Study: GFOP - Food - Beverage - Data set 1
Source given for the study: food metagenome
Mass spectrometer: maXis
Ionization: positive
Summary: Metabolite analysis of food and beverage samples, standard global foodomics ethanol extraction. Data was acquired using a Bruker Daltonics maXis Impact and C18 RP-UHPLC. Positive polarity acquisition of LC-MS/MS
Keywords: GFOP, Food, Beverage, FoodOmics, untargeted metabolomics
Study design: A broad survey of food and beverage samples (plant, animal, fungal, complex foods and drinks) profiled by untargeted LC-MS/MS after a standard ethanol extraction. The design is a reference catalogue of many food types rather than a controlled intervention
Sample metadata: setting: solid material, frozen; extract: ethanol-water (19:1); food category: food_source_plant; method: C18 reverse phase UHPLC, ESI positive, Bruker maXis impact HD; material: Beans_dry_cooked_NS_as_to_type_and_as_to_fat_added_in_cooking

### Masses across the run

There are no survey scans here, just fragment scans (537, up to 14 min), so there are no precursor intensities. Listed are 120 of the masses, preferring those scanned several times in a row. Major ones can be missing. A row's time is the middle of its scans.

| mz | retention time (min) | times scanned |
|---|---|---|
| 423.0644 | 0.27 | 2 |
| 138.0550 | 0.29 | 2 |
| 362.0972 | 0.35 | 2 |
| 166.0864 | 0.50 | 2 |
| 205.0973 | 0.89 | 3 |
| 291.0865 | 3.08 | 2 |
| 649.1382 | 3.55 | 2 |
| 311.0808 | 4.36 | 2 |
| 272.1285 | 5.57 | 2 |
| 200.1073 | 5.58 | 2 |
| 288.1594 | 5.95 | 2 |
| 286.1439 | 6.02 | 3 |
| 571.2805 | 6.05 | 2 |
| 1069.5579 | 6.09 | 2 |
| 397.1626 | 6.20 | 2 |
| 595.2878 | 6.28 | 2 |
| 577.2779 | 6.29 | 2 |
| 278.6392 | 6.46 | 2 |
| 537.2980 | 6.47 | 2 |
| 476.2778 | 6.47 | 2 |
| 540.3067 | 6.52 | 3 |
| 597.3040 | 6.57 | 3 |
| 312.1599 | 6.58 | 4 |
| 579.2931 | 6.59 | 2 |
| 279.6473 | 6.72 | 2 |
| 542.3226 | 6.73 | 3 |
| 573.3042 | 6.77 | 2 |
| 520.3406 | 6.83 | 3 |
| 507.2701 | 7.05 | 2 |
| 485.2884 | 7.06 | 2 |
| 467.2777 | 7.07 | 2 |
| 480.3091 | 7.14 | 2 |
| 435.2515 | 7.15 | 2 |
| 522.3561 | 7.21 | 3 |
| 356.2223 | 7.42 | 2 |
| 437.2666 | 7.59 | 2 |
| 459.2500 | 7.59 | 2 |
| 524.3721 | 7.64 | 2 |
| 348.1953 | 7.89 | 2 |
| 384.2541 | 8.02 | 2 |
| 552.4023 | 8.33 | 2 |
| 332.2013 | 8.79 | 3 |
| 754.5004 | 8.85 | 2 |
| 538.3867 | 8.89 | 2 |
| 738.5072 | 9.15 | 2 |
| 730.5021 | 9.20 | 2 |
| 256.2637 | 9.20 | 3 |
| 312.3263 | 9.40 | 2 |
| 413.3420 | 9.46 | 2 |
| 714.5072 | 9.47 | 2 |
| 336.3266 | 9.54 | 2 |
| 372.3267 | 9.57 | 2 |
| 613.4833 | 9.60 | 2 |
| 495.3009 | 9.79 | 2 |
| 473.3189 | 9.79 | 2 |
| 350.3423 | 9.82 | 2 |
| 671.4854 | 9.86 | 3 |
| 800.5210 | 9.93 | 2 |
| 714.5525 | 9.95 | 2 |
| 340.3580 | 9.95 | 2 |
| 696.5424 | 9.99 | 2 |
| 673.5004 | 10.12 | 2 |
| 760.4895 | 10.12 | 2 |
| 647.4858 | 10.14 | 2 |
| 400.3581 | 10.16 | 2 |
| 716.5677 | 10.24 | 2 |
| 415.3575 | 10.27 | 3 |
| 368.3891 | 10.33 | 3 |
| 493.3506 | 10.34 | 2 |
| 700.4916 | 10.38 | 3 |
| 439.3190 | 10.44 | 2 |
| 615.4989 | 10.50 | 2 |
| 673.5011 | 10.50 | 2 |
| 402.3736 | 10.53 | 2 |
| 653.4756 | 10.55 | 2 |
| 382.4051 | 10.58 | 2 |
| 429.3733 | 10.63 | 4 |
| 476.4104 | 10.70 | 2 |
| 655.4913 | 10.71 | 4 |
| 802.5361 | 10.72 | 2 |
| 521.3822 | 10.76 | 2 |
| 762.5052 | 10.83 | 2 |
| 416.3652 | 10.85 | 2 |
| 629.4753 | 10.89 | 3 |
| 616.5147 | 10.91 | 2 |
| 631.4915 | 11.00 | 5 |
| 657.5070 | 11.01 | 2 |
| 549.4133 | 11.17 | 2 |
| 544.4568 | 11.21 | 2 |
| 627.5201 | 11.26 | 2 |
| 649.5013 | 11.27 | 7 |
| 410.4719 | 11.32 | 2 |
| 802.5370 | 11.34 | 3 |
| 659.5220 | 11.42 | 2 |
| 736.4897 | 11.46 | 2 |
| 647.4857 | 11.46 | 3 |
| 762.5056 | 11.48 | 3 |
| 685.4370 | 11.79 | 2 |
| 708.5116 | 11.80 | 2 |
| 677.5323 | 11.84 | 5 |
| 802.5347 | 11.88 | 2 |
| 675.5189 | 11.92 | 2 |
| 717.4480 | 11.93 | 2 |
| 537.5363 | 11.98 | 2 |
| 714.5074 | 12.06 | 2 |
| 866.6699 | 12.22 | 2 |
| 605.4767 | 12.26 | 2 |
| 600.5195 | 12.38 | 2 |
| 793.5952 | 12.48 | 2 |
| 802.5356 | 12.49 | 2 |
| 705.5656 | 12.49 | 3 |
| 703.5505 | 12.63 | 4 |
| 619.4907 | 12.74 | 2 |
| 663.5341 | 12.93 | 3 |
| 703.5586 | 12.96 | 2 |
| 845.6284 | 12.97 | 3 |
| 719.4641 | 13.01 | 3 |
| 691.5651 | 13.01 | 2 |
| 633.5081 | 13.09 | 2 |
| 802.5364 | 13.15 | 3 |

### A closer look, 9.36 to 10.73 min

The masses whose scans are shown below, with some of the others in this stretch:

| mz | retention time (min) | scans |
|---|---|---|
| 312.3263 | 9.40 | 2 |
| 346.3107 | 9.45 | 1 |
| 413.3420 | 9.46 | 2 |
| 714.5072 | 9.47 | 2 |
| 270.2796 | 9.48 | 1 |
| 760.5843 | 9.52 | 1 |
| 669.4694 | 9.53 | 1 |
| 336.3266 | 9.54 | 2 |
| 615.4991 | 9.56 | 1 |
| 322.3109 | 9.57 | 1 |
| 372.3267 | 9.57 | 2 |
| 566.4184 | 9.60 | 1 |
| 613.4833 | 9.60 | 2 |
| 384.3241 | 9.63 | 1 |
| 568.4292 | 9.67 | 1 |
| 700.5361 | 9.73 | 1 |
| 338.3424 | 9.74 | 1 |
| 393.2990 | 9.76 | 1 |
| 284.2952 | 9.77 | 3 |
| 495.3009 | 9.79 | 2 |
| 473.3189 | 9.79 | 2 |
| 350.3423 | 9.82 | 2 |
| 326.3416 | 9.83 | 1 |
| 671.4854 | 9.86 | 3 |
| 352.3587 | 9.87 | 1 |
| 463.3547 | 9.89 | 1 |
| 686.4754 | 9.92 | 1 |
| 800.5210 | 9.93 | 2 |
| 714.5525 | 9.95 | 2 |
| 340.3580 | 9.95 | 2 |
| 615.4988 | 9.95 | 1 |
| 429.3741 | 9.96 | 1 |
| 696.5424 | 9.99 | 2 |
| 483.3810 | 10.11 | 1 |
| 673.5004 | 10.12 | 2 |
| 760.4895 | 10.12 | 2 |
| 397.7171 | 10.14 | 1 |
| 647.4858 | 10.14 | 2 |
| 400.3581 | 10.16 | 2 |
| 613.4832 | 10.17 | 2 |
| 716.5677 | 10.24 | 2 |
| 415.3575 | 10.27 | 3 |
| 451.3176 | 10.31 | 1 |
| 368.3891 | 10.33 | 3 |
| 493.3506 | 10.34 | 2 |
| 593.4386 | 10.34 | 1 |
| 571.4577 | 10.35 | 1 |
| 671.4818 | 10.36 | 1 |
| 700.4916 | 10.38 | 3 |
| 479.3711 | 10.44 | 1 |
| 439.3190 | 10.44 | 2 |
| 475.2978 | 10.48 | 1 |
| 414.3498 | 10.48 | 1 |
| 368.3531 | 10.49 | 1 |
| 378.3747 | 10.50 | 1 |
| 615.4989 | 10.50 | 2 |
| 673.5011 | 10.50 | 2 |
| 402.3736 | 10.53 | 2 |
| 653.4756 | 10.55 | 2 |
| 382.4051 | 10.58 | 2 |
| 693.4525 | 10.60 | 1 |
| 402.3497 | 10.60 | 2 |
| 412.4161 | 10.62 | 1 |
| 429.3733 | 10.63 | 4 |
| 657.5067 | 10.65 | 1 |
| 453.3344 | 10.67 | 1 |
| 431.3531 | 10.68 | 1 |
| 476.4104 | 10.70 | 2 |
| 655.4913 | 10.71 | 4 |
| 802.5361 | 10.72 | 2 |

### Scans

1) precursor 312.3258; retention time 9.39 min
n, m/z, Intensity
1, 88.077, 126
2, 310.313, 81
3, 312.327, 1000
Composition C20H42NO+; not identified further. This scan alone may not settle the call.

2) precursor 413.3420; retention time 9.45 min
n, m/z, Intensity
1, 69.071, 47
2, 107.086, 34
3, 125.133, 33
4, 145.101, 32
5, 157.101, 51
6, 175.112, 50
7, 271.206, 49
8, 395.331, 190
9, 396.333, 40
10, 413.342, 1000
Likely formula C28H44O2 ([M+H]+, ion C28H45O2+). (p = 0.85).
Peak formulas, by exact mass:
- 107.086: C8H11+
- 125.133: C9H17+
- 145.101: C11H13+
- 157.101: C12H13+
- 175.112: C12H15O+
- 271.206: C19H27O+ loss of C9H18O
- 395.331: C28H43O+ loss of H2O
- 413.342: C28H45O2+ precursor

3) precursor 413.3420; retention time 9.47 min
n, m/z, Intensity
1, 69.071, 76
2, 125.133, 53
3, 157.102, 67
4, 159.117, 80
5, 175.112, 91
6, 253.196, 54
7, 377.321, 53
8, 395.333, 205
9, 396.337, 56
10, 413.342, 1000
Likely formula C28H44O2 ([M+H]+, ion C28H45O2+). (p = 0.86).
Peak formulas, by exact mass:
- 69.071: C5H9+
- 125.133: C9H17+
- 157.102: C12H13+
- 159.117: C12H15+
- 175.112: C12H15O+
- 253.196: C19H25+ loss of C9H20O2
- 377.321: C28H41+ loss of 2 H2O
- 395.333: C28H43O+ loss of H2O
- 413.342: C28H45O2+ precursor

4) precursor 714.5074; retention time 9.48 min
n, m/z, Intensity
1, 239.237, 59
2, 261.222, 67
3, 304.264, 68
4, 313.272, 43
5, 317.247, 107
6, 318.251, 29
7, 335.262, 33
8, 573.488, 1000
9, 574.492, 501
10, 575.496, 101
PE 34:3, C39H72NO8P, [M+H]+; phosphatidylethanolamine by its class-specific fragments.
Peak formulas, by exact mass:
- 239.237: C16H31O+
- 261.222: C18H29O+
- 304.264: C20H34NO+
- 317.247: C21H33O2+
- 573.488: C37H65O4+ loss of C2H8NO4P

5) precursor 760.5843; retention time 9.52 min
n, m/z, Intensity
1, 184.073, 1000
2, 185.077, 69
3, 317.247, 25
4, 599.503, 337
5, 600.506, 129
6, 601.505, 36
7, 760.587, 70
Level 3: PC 34:1 | C42H82NO8P | [M+H]+.
Peak formulas, by exact mass:
- 184.073: C5H15NO4P+
- 599.503: C39H67O4+
- 760.587: C42H83NO8P+ precursor

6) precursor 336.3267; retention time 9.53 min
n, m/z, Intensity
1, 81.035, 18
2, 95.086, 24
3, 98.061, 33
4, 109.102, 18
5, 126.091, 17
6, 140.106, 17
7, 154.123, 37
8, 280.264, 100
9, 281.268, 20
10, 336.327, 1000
[M+H]+ of FA 18:2 amide of isobutylamine, C22H41NO. (p = 0.90).
Peak formulas, by exact mass:
- 95.086: C7H11+
- 98.061: C5H8NO+
- 109.102: C8H13+
- 126.091: C7H12NO+
- 140.106: C8H14NO+ loss of C14H28
- 154.123: C9H16NO+ loss of C13H26
- 280.264: C18H34NO+ loss of C4H8
- 336.327: C22H42NO+ precursor

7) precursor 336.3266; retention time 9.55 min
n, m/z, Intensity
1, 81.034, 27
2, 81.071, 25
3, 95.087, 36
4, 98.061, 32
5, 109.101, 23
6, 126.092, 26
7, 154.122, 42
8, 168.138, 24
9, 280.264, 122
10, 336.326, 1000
Composition C22H42NO+; not identified further. (p = 0.98).
Peak formulas, by exact mass:
- 81.034: C5H5O+
- 81.071: C6H9+
- 95.087: C7H11+
- 98.061: C5H8NO+
- 109.101: C8H13+
- 126.092: C7H12NO+
- 168.138: C10H18NO+ loss of C12H24
- 280.264: C18H34NO+ loss of C4H8
- 336.326: C22H42NO+ precursor

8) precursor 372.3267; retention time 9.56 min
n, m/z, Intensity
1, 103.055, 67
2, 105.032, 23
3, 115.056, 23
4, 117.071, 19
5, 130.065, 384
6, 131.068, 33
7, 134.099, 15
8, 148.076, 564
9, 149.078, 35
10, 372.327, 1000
Likely formula C25H41NO ([M+H]+, ion C25H42NO+). (p = 0.82).
Candidates for C25H41NO [M+H]+, with the chance of each:
- N-hexadecyl-3-phenylprop-2-enamide, CCCCCCCCCCCCCCCCNC(=O)C=Cc1ccccc1 (0.21)
- CCCCCCCCCCCCCCCC[N+]([O-])=CC=Cc1ccccc1 (in silico) (0.15)
- not listed (0.64)
Peak formulas, by exact mass:
- 103.055: C8H7+
- 130.065: C9H8N+
- 148.076: C9H10NO+
- 372.327: C25H42NO+ precursor

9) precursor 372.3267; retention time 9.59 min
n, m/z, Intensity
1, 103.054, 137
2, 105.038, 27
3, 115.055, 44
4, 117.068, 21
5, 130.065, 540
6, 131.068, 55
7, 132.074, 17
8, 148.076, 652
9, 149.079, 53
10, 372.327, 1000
Likely formula C25H41NO ([M+H]+, ion C25H42NO+). (p = 0.82).
Candidates for C25H41NO [M+H]+, with the chance of each:
- N-hexadecyl-3-phenylprop-2-enamide, CCCCCCCCCCCCCCCCNC(=O)C=Cc1ccccc1 (0.21)
- CCCCCCCCCCCCCCCC[N+]([O-])=CC=Cc1ccccc1 (in silico) (0.15)
- not listed (0.64)
Peak formulas, by exact mass:
- 103.054: C8H7+
- 115.055: C9H7+
- 130.065: C9H8N+
- 148.076: C9H10NO+
- 372.327: C25H42NO+ precursor

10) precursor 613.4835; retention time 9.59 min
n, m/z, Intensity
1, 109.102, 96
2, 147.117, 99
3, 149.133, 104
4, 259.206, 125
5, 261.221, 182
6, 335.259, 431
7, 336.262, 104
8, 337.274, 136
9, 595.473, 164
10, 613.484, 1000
Composition C39H65O5+; not identified further. (p = 1.00).
Peak formulas, by exact mass:
- 109.102: C8H13+
- 147.117: C11H15+
- 149.133: C11H17+
- 259.206: C18H27O+
- 261.221: C18H29O+
- 335.259: C21H35O3+
- 337.274: C21H37O3+
- 595.473: C39H63O4+ loss of H2O
- 613.484: C39H65O5+ precursor

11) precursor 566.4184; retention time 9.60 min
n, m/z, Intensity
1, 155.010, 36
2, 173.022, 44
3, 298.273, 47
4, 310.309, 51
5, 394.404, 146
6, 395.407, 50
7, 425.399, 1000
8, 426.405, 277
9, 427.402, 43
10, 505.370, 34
lysophosphatidylethanolamine; LPE 24:0; C29H60NO7P; [M+H]+.
Peak formulas, by exact mass:
- 173.022: C3H10O6P+
- 298.273: C18H36NO2+
- 394.404: C26H52NO+ loss of C3H9O6P
- 425.399: C27H53O3+ loss of C2H8NO4P

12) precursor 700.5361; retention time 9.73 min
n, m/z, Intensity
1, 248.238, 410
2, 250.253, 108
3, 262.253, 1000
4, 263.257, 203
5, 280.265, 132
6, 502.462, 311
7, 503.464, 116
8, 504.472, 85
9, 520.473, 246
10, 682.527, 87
[M+H]+ of HexCer 33:2;O3, C39H73NO9. (p = 0.95).
Peak formulas, by exact mass:
- 248.238: C17H30N+
- 250.253: C17H32N+
- 262.253: C18H32N+
- 280.265: C18H34NO+
- 502.462: C33H60NO2+ loss of C6H14O7
- 520.473: C33H62NO3+ loss of C6H12O6
- 682.527: C39H72NO8+ loss of H2O

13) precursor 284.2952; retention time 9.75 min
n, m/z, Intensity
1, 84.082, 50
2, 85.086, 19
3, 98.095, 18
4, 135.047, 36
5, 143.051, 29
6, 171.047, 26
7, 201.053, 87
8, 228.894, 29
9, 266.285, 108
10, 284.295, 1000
Composition C18H38NO+; not identified further. This scan alone may not settle the call.

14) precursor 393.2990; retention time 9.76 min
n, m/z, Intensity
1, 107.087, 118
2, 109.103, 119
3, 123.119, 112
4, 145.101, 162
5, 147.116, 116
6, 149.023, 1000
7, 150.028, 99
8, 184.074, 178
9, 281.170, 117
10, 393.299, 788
Ion formula probably C22H42NaO4+. This scan alone may not settle the call.

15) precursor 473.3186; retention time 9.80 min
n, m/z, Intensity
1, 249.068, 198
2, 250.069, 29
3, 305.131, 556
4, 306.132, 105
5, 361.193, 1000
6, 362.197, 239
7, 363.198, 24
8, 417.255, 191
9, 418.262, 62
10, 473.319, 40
Likely formula C29H45O3P ([M+H]+, ion C29H46O3P+). (p = 0.94).
Candidates for C29H45O3P [M+H]+, with the chance of each:
- CC(C)(C)c1ccc(OP(C)(=O)Oc2ccc(C(C)(C)C)cc2C(C)(C)C)c(C(C)(C)C)c1 (0.25)
- bis(2,4-ditert-butylphenyl) methyl phosphite, COP(Oc1ccc(C(C)(C)C)cc1C(C)(C)C)Oc1ccc(C(C)(C)C)cc1C(C)(C)C (0.14)
- Cc1cc(C(C)(C)C)c(OP(O)Oc2ccc(C(C)(C)C)cc2C(C)(C)C)c(C(C)(C)C)c1 (0.11)
- not listed (0.50)
Peak formulas, by exact mass:
- 249.068: C13H14O3P+
- 305.131: C17H22O3P+ loss of C12H24
- 361.193: C21H30O3P+ loss of C8H16
- 417.255: C25H38O3P+ loss of C4H8
- 473.319: C29H46O3P+ precursor

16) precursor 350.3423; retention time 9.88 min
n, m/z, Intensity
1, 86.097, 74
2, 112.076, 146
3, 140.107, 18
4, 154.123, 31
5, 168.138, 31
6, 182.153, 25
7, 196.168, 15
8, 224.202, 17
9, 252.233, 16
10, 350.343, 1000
Likely the lipid FA 18:1 amide of piperidine (C23H43NO, [M+H]+). (p = 0.84).
Peak formulas, by exact mass:
- 86.097: C5H12N+
- 112.076: C6H10NO+
- 140.107: C8H14NO+
- 154.123: C9H16NO+ loss of C14H28
- 168.138: C10H18NO+ loss of C13H26
- 252.233: C16H30NO+ loss of C7H14
- 350.343: C23H44NO+ precursor

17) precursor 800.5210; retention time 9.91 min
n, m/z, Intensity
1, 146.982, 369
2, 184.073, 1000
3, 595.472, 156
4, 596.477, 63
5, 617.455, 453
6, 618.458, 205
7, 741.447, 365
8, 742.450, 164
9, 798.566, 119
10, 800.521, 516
Composition C44H76NNaO8P+; not identified further. (p = 0.98). Likely class: Glycerophospholipids.
Peak formulas, by exact mass:
- 146.982: C2H5NaO4P+
- 741.447: C41H67NaO8P+ loss of C3H9N
- 800.521: C44H76NNaO8P+ precursor

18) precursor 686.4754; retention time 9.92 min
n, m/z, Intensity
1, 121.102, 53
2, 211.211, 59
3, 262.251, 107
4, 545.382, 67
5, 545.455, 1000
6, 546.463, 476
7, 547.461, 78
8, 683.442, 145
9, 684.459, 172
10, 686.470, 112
Fragments are those of a phosphatidylethanolamine. Mass fits PE 32:3, C37H68NO8P, as [M+H]+. Only the total of carbons and double bonds is known.
Peak formulas, by exact mass:
- 545.455: C35H61O4+ loss of C2H8NO4P
- 546.463: C31H65NO4P+ loss of C6H4O4
- 686.470: C37H69NO8P+ precursor

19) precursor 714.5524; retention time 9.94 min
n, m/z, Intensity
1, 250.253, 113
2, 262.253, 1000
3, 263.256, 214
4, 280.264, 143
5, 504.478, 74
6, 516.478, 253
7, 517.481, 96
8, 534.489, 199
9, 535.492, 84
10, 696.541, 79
Tentatively the lipid HexCer 34:2;O3 (C40H75NO9, [M+H]+). (p = 0.53).
Peak formulas, by exact mass:
- 250.253: C17H32N+
- 262.253: C18H32N+
- 280.264: C18H34NO+
- 504.478: C33H62NO2+
- 516.478: C34H62NO2+ loss of C6H14O7
- 534.489: C34H64NO3+ loss of C6H12O6
- 696.541: C40H74NO8+ loss of H2O

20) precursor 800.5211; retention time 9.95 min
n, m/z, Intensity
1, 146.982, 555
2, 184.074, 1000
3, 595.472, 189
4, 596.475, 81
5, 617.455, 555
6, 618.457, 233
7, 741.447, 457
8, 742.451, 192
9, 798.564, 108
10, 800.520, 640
Composition C44H76NNaO8P+; not identified further. (p = 0.98).
Peak formulas, by exact mass:
- 146.982: C2H5NaO4P+
- 741.447: C41H67NaO8P+ loss of C3H9N
- 800.520: C44H76NNaO8P+ precursor

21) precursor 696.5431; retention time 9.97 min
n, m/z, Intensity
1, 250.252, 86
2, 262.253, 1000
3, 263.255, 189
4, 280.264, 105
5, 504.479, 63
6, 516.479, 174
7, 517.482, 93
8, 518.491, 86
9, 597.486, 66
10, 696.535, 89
Appears at about the same time as scan 19, and together they fit one molecule, C40H75NO9, as [M+H]+ there and [M+H-H2O]+ here. So this ion is probably C40H74NO8+.
Peak formulas, by exact mass:
- 250.252: C17H32N+
- 262.253: C18H32N+
- 280.264: C18H34NO+
- 504.479: C33H62NO2+ loss of C7H12O6
- 516.479: C34H62NO2+ loss of C6H12O6
- 517.482: C31H65O5+ loss of C9H9NO3
- 696.535: C40H74NO8+ precursor

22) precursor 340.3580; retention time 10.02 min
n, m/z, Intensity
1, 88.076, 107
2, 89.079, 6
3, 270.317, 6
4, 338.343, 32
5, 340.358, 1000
Likely formula C22H45NO ([M+H]+, ion C22H46NO+). (p = 0.98).
Candidates for C22H45NO [M+H]+, with the chance of each:
- N-octadecylbutanamide, CCCCCCCCCCCCCCCCCCNC(=O)CCC (0.11)
- 4-octadecylmorpholine, CCCCCCCCCCCCCCCCCCN1CCOCC1 (0.06)
- 2-methyl-N-octadecylpropanamide, CCCCCCCCCCCCCCCCCCNC(=O)C(C)C (0.03)
- not listed (0.80)
Peak formulas, by exact mass:
- 88.076: C4H10NO+
- 270.317: C18H40N+ loss of C4H6O
- 340.358: C22H46NO+ precursor

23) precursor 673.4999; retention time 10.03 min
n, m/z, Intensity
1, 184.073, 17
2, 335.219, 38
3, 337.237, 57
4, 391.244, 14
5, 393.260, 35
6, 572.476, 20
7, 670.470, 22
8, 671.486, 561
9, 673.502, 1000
Ion formula probably C39H70NaO7+.

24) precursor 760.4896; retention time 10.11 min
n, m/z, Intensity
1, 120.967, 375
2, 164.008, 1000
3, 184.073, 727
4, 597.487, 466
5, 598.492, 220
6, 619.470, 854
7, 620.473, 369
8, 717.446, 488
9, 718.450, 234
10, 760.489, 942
Composition C41H72NNaO8P+; not identified further. (p = 0.98).
Peak formulas, by exact mass:
- 164.008: C2H8NNaO4P+
- 619.470: C39H64NaO4+ loss of C2H8NO4P
- 717.446: C39H67NaO8P+ loss of C2H5N
- 760.489: C41H72NNaO8P+ precursor

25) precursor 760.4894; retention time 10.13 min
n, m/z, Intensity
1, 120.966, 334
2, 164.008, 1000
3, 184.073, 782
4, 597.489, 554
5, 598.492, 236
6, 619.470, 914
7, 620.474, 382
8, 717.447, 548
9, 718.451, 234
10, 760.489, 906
Composition C41H72NNaO8P+; not identified further. (p = 0.98). Likely class: Glycerophospholipids.
Peak formulas, by exact mass:
- 164.008: C2H8NNaO4P+
- 597.489: C39H65O4+ loss of C2H7NNaO4P
- 619.470: C39H64NaO4+ loss of C2H8NO4P
- 717.447: C39H67NaO8P+ loss of C2H5N
- 760.489: C41H72NNaO8P+ precursor

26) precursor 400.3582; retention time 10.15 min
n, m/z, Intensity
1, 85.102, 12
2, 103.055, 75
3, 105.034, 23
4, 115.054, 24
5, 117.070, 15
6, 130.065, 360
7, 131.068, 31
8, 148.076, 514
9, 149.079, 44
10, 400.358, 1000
Ion C27H46NO+; neutral C27H45NO, RDBE 6; structure open.
Peak formulas, by exact mass:
- 103.055: C8H7+
- 105.034: C7H5O+
- 115.054: C9H7+
- 130.065: C9H8N+
- 148.076: C9H10NO+
- 400.358: C27H46NO+ precursor

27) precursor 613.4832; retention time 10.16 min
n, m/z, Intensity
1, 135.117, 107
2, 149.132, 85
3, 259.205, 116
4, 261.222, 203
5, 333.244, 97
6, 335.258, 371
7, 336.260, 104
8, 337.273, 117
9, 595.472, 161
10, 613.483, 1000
Likely formula C39H64O5 ([M+H]+, ion C39H65O5+). (p = 0.94).
Peak formulas, by exact mass:
- 135.117: C10H15+
- 149.132: C11H17+
- 259.205: C18H27O+
- 261.222: C18H29O+
- 333.244: C21H33O3+
- 335.258: C21H35O3+
- 595.472: C39H63O4+ loss of H2O
- 613.483: C39H65O5+ precursor

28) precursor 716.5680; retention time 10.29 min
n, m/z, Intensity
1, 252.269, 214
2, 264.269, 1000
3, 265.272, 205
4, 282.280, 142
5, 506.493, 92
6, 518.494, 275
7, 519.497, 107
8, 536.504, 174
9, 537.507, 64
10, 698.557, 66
Likely formula C40H77NO9 ([M+H]+, ion C40H78NO9+). (p = 1.00).
Peak formulas, by exact mass:
- 252.269: C17H34N+
- 264.269: C18H34N+
- 282.280: C18H36NO+
- 506.493: C33H64NO2+
- 518.494: C34H64NO2+ loss of C6H14O7
- 536.504: C34H66NO3+ loss of C6H12O6
- 698.557: C40H76NO8+ loss of H2O

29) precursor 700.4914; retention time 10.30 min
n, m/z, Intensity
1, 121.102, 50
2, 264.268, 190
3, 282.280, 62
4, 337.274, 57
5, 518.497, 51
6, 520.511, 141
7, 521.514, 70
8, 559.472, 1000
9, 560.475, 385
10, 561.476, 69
[M+H]+ of PE 33:3, C38H70NO8P (rule-based lipid annotation).
Peak formulas, by exact mass:
- 121.102: C9H13+
- 264.268: C18H34N+
- 282.280: C18H36NO+
- 337.274: C21H37O3+
- 520.511: C34H66NO2+ loss of C4H5O6P
- 559.472: C36H63O4+ loss of C2H8NO4P

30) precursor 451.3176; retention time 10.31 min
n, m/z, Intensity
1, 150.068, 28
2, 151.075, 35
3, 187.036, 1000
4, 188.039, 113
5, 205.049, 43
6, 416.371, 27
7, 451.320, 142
Ion formula probably C28H44NaO3+. This ion alone may not settle the call. (p = 0.75).
Peak formulas, by exact mass:
- 187.036: C9H8NaO3+
- 451.320: C28H44NaO3+ precursor

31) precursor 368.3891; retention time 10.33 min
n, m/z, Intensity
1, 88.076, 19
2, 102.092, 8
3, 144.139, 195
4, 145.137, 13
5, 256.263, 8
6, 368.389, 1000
Likely formula C24H49NO ([M+H]+, ion C24H50NO+). (p = 0.78).
Peak formulas, by exact mass:
- 88.076: C4H10NO+
- 144.139: C8H18NO+
- 256.263: C16H34NO+ loss of C8H16
- 368.389: C24H50NO+ precursor

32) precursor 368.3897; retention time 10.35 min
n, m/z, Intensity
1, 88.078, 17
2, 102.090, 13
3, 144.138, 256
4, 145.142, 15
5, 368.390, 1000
Likely formula C24H49NO ([M+H]+, ion C24H50NO+). (p = 0.98).
Candidates for C24H49NO [M+H]+, with the chance of each:
- N-hexadecyloctanamide, CCCCCCCCCCCCCCCCNC(=O)CCCCCCC (0.45)
- not listed (0.55)
Peak formulas, by exact mass:
- 144.138: C8H18NO+
- 368.390: C24H50NO+ precursor

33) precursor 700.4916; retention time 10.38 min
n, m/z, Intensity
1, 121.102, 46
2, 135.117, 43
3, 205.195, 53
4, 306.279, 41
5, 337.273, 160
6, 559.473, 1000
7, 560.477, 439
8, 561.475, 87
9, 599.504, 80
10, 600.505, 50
Lipid: PE 33:3 (C38H70NO8P, [M+H]+). Only the total of carbons and double bonds is known.
Peak formulas, by exact mass:
- 121.102: C9H13+
- 135.117: C10H15+
- 205.195: C15H25+
- 306.279: C20H36NO+
- 337.273: C21H37O3+
- 559.473: C36H63O4+ loss of C2H8NO4P

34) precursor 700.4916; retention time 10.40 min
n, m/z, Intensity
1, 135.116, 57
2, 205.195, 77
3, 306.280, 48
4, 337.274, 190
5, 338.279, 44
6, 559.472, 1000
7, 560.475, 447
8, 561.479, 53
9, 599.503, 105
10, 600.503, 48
Lipid: PE 33:3 (C38H70NO8P, [M+H]+).
Peak formulas, by exact mass:
- 135.116: C10H15+
- 205.195: C15H25+
- 306.280: C20H36NO+
- 337.274: C21H37O3+
- 559.472: C36H63O4+ loss of C2H8NO4P

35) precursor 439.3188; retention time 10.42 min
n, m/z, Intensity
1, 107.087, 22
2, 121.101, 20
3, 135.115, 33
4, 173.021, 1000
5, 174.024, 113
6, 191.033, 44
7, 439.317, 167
Ion formula probably C27H44NaO3+. (p = 0.50).
Peak formulas, by exact mass:
- 173.021: C8H6NaO3+
- 439.317: C27H44NaO3+ precursor

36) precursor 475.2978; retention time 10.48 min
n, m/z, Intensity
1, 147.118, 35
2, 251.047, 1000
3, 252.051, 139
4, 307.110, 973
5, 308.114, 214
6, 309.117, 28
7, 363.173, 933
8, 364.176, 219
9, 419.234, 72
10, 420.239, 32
Likely formula C28H43O4P ([M+H]+, ion C28H44O4P+). (p = 0.90).
Peak formulas, by exact mass:
- 251.047: C12H12O4P+
- 307.110: C16H20O4P+ loss of C12H24
- 363.173: C20H28O4P+ loss of C8H16
- 419.234: C24H36O4P+ loss of C4H8

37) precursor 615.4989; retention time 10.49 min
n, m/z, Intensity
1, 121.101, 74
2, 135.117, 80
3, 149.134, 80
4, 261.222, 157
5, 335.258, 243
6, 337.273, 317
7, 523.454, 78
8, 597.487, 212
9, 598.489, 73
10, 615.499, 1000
Ion formula probably C39H67O5+.
Peak formulas, by exact mass:
- 121.101: C9H13+
- 135.117: C10H15+
- 149.134: C11H17+
- 261.222: C18H29O+
- 335.258: C21H35O3+
- 337.273: C21H37O3+
- 523.454: C36H59O2+ loss of C3H8O3
- 597.487: C39H65O4+ loss of H2O
- 615.499: C39H67O5+ precursor

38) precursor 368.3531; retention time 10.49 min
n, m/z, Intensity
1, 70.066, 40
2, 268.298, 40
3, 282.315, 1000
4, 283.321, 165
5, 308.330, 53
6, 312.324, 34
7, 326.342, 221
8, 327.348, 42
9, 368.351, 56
Composition C23H46NO2+; not identified further. (p = 0.99).
Peak formulas, by exact mass:
- 282.315: C19H40N+ loss of C4H6O2
- 308.330: C21H42N+ loss of C2H4O2
- 326.342: C21H44NO+ loss of C2H2O
- 368.351: C23H46NO2+ precursor

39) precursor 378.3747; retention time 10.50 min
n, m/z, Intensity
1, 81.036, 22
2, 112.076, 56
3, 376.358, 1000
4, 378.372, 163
Ion formula probably C25H48NO+. This scan alone may not settle the call.

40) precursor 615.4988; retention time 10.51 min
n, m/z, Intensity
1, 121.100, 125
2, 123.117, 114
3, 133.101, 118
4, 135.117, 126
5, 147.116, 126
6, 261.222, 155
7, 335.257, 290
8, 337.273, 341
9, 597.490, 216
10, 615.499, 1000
Ion formula probably C39H67O5+.
Peak formulas, by exact mass:
- 121.100: C9H13+
- 123.117: C9H15+
- 133.101: C10H13+
- 135.117: C10H15+
- 147.116: C11H15+
- 261.222: C18H29O+
- 335.257: C21H35O3+
- 337.273: C21H37O3+
- 597.490: C39H65O4+ loss of H2O
- 615.499: C39H67O5+ precursor

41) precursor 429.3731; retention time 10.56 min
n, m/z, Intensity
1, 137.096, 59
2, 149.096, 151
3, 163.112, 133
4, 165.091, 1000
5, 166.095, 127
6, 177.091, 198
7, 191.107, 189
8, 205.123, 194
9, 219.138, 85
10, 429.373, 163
Composition C29H49O2+; not identified further. (p = 0.96).
Peak formulas, by exact mass:
- 137.096: C9H13O+
- 149.096: C10H13O+
- 163.112: C11H15O+
- 165.091: C10H13O2+
- 177.091: C11H13O2+
- 191.107: C12H15O2+
- 205.123: C13H17O2+
- 219.138: C14H19O2+
- 429.373: C29H49O2+ precursor

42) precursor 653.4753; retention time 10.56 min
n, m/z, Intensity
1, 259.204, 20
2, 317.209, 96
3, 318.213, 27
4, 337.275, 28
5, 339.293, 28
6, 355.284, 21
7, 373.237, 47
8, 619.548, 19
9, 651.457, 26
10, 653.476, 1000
Ion C35H63F2N6OS+; neutral C35H62F2N6OS, RDBE 7; structure open.
Peak formulas, by exact mass:
- 259.204: C11H24FN6+
- 317.209: C16H25N6O+
- 355.284: C22H40FS+
- 653.476: C35H63F2N6OS+ precursor

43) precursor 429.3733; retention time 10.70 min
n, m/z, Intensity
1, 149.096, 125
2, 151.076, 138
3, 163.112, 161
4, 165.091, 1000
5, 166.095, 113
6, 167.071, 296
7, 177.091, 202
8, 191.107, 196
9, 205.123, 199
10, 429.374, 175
Ion formula probably C29H49O2+. (p = 0.58).
Peak formulas, by exact mass:
- 149.096: C10H13O+
- 151.076: C9H11O2+
- 163.112: C11H15O+
- 165.091: C10H13O2+
- 177.091: C11H13O2+
- 191.107: C12H15O2+
- 205.123: C13H17O2+
- 429.374: C29H49O2+ precursor

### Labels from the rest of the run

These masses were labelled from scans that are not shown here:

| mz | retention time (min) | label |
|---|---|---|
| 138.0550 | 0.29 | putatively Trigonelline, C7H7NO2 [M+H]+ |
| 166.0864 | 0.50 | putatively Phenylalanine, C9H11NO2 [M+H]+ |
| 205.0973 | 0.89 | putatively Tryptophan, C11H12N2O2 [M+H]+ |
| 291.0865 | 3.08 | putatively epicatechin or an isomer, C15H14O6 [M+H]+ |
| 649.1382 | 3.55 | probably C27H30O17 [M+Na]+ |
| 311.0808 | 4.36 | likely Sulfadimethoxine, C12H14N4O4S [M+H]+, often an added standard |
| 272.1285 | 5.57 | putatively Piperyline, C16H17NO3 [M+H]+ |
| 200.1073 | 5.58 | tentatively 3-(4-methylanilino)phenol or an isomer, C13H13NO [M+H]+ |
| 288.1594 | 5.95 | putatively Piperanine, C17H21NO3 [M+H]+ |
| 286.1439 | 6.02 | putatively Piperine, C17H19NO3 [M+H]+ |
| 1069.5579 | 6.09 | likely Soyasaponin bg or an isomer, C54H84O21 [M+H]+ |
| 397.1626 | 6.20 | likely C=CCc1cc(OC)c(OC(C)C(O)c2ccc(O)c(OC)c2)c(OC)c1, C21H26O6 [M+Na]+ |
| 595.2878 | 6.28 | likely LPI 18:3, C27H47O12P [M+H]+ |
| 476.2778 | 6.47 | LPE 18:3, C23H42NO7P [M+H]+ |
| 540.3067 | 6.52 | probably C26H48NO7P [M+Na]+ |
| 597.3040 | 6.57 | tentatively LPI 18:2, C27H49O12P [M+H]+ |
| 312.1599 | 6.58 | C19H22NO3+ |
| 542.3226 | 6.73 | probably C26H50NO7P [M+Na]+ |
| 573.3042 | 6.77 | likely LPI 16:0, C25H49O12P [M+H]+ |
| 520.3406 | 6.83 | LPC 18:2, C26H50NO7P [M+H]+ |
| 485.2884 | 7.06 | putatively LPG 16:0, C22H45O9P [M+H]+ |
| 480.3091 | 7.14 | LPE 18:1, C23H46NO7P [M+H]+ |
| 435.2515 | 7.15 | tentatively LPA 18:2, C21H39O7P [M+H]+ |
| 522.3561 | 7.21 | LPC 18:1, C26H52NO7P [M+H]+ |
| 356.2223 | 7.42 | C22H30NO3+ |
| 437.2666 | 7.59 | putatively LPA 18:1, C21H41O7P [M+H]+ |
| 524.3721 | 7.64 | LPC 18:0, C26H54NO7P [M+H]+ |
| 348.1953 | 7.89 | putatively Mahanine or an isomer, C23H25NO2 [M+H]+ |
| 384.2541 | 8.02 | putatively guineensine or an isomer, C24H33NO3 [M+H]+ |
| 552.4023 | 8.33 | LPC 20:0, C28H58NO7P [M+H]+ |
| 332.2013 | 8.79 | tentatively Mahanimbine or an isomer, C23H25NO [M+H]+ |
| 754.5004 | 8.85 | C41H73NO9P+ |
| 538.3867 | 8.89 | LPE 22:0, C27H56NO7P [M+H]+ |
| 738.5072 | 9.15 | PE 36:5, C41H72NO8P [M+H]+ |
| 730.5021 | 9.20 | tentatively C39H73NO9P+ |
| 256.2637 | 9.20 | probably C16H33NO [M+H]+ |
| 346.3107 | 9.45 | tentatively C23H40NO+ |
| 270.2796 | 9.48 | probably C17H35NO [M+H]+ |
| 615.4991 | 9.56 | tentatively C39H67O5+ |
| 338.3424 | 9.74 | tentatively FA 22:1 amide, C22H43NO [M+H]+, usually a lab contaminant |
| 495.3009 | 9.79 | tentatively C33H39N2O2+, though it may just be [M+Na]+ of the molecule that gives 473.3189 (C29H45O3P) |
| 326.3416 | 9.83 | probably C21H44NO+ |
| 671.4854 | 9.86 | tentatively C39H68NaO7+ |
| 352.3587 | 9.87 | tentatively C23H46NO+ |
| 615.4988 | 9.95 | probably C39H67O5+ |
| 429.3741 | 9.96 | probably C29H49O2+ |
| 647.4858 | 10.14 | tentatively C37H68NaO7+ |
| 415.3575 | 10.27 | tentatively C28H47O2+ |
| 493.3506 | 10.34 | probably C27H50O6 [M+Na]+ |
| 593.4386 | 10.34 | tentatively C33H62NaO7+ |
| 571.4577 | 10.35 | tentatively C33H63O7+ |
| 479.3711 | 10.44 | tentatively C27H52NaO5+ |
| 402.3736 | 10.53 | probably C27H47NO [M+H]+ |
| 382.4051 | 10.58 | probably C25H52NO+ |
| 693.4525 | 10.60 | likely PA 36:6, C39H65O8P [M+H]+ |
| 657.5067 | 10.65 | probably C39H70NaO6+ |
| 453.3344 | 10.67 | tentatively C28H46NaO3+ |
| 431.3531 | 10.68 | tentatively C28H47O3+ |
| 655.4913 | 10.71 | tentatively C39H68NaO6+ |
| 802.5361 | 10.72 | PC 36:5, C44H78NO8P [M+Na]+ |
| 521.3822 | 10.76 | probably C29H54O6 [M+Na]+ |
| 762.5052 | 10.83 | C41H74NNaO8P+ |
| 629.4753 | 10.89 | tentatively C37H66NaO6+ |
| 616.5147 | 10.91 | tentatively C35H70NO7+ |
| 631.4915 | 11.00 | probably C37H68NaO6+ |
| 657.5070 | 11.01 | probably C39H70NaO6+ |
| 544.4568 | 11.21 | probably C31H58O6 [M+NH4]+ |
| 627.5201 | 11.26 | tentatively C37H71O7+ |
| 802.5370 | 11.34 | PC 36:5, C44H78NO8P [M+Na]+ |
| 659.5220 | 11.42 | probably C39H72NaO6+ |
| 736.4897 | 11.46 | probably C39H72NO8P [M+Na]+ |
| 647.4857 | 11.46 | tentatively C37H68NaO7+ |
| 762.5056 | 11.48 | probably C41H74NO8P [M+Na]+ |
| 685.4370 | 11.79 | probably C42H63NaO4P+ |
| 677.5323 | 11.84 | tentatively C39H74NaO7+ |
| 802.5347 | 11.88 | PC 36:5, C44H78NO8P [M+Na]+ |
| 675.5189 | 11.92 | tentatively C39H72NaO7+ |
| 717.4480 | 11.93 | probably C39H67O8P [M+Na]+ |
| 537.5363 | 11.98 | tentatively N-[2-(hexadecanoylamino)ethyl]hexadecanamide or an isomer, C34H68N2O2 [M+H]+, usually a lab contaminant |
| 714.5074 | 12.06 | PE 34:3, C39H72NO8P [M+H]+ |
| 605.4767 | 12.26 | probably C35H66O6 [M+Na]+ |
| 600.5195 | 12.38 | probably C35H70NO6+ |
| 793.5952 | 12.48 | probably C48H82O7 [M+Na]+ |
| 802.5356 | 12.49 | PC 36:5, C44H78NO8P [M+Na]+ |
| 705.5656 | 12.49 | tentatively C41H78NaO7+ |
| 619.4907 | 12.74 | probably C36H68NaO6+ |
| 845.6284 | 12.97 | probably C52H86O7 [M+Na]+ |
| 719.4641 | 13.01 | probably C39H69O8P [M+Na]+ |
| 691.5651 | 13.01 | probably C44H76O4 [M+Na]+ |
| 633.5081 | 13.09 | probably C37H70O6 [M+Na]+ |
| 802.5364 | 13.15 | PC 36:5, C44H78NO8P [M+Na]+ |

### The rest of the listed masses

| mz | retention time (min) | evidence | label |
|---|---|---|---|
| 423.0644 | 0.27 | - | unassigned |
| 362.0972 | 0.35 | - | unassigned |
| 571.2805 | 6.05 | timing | probably [2M+H]+ of the molecule that gives 286.1439 (putatively Piperine) |
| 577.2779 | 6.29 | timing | probably [M+H-H2O]+ of the molecule that gives 595.2878 (likely LPI 18:3) |
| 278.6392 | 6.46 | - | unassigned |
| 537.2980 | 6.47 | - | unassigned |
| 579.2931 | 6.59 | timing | probably [M+H-H2O]+ of the molecule that gives 597.3040 (tentatively LPI 18:2) |
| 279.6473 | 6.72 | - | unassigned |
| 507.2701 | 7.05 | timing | probably [M+Na]+ of the molecule that gives 485.2884 (putatively LPG 16:0) |
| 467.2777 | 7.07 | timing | probably [M+H-H2O]+ of the molecule that gives 485.2884 (putatively LPG 16:0) |
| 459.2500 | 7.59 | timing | probably [M+Na]+ of the molecule that gives 437.2666 (putatively LPA 18:1) |
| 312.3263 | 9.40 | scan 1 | probably C20H42NO+ |
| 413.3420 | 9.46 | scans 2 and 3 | probably C28H44O2 [M+H]+ |
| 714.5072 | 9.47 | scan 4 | PE 34:3, C39H72NO8P [M+H]+ |
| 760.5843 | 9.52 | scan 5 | PC 34:1, C42H82NO8P [M+H]+ |
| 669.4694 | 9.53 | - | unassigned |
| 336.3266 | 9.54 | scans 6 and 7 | FA 18:2 amide of isobutylamine, C22H41NO [M+H]+ |
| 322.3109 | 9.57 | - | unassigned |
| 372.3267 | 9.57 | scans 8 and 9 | probably C25H41NO [M+H]+ |
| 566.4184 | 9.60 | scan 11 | LPE 24:0, C29H60NO7P [M+H]+ |
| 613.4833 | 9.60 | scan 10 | C39H65O5+ |
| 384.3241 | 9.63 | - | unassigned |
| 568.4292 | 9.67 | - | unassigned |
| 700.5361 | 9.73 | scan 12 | HexCer 33:2;O3, C39H73NO9 [M+H]+ |
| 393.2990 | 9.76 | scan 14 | tentatively C22H42NaO4+ |
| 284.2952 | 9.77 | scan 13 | probably C18H38NO+ |
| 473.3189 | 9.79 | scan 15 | probably C29H45O3P [M+H]+ |
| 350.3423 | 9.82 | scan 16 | likely FA 18:1 amide of piperidine, C23H43NO [M+H]+ |
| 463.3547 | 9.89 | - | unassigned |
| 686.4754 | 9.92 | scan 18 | PE 32:3, C37H68NO8P [M+H]+ |
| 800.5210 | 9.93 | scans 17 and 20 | C44H76NNaO8P+ |
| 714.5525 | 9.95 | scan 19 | tentatively HexCer 34:2;O3, C40H75NO9 [M+H]+ |
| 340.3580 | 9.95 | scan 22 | probably C22H45NO [M+H]+ |
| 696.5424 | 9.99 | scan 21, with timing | probably [M+H-H2O]+ of the molecule that gives 714.5525 (tentatively HexCer 34:2;O3) |
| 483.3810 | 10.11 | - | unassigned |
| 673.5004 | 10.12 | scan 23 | tentatively C39H70NaO7+ |
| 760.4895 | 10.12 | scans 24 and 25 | C41H72NNaO8P+ |
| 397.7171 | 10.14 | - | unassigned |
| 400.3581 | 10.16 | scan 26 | C27H46NO+ |
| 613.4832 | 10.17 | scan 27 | probably C39H64O5 [M+H]+ |
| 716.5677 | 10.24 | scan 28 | probably C40H77NO9 [M+H]+ |
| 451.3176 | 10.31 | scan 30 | tentatively C28H44NaO3+ |
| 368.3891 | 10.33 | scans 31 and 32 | probably C24H49NO [M+H]+ |
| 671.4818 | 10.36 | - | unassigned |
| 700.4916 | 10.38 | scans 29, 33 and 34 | PE 33:3, C38H70NO8P [M+H]+ |
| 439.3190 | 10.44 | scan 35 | tentatively C27H44NaO3+ |
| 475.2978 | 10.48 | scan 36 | probably C28H43O4P [M+H]+ |
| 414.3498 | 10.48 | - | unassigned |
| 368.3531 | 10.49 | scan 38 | C23H46NO2+ |
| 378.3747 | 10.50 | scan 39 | tentatively C25H48NO+ |
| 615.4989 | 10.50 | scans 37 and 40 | tentatively C39H67O5+ |
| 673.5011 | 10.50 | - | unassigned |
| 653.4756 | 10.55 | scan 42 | C35H63F2N6OS+ |
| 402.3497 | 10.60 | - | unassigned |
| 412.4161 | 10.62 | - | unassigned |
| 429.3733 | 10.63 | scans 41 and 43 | C29H49O2+ |
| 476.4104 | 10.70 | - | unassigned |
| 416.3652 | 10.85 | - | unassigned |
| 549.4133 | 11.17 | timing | probably [M+Na]+ of the molecule that gives 544.4568 (C31H58O6) |
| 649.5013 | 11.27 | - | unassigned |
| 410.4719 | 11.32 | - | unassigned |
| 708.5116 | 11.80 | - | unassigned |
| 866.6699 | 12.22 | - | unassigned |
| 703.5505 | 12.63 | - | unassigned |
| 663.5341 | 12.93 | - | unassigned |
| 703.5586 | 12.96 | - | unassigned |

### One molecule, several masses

- At 6.02 min, 2 masses probably come from one molecule, putatively Piperine (C17H19NO3): 286.1439 [M+H]+ and 571.2805 [2M+H]+.
- At 6.28 min, 2 masses probably come from one molecule, likely LPI 18:3 (C27H47O12P): 595.2878 [M+H]+ and 577.2779 [M+H-H2O]+.
- At 6.57 min, 2 masses probably come from one molecule, tentatively LPI 18:2 (C27H49O12P): 597.3040 [M+H]+ and 579.2931 [M+H-H2O]+.
- At 7.06 min, 3 masses probably come from one molecule, putatively LPG 16:0 (C22H45O9P): 485.2884 [M+H]+, 507.2701 [M+Na]+ and 467.2777 [M+H-H2O]+.
- At 7.59 min, 2 masses probably come from one molecule, putatively LPA 18:1 (C21H41O7P): 437.2666 [M+H]+ and 459.2500 [M+Na]+.
- At 9.95 min, 2 masses probably come from one molecule, tentatively HexCer 34:2;O3 (C40H75NO9): 714.5525 [M+H]+ and 696.5424 [M+H-H2O]+.
- At 11.21 min, 2 masses probably come from one molecule, C31H58O6: 544.4568 [M+NH4]+ and 549.4133 [M+Na]+.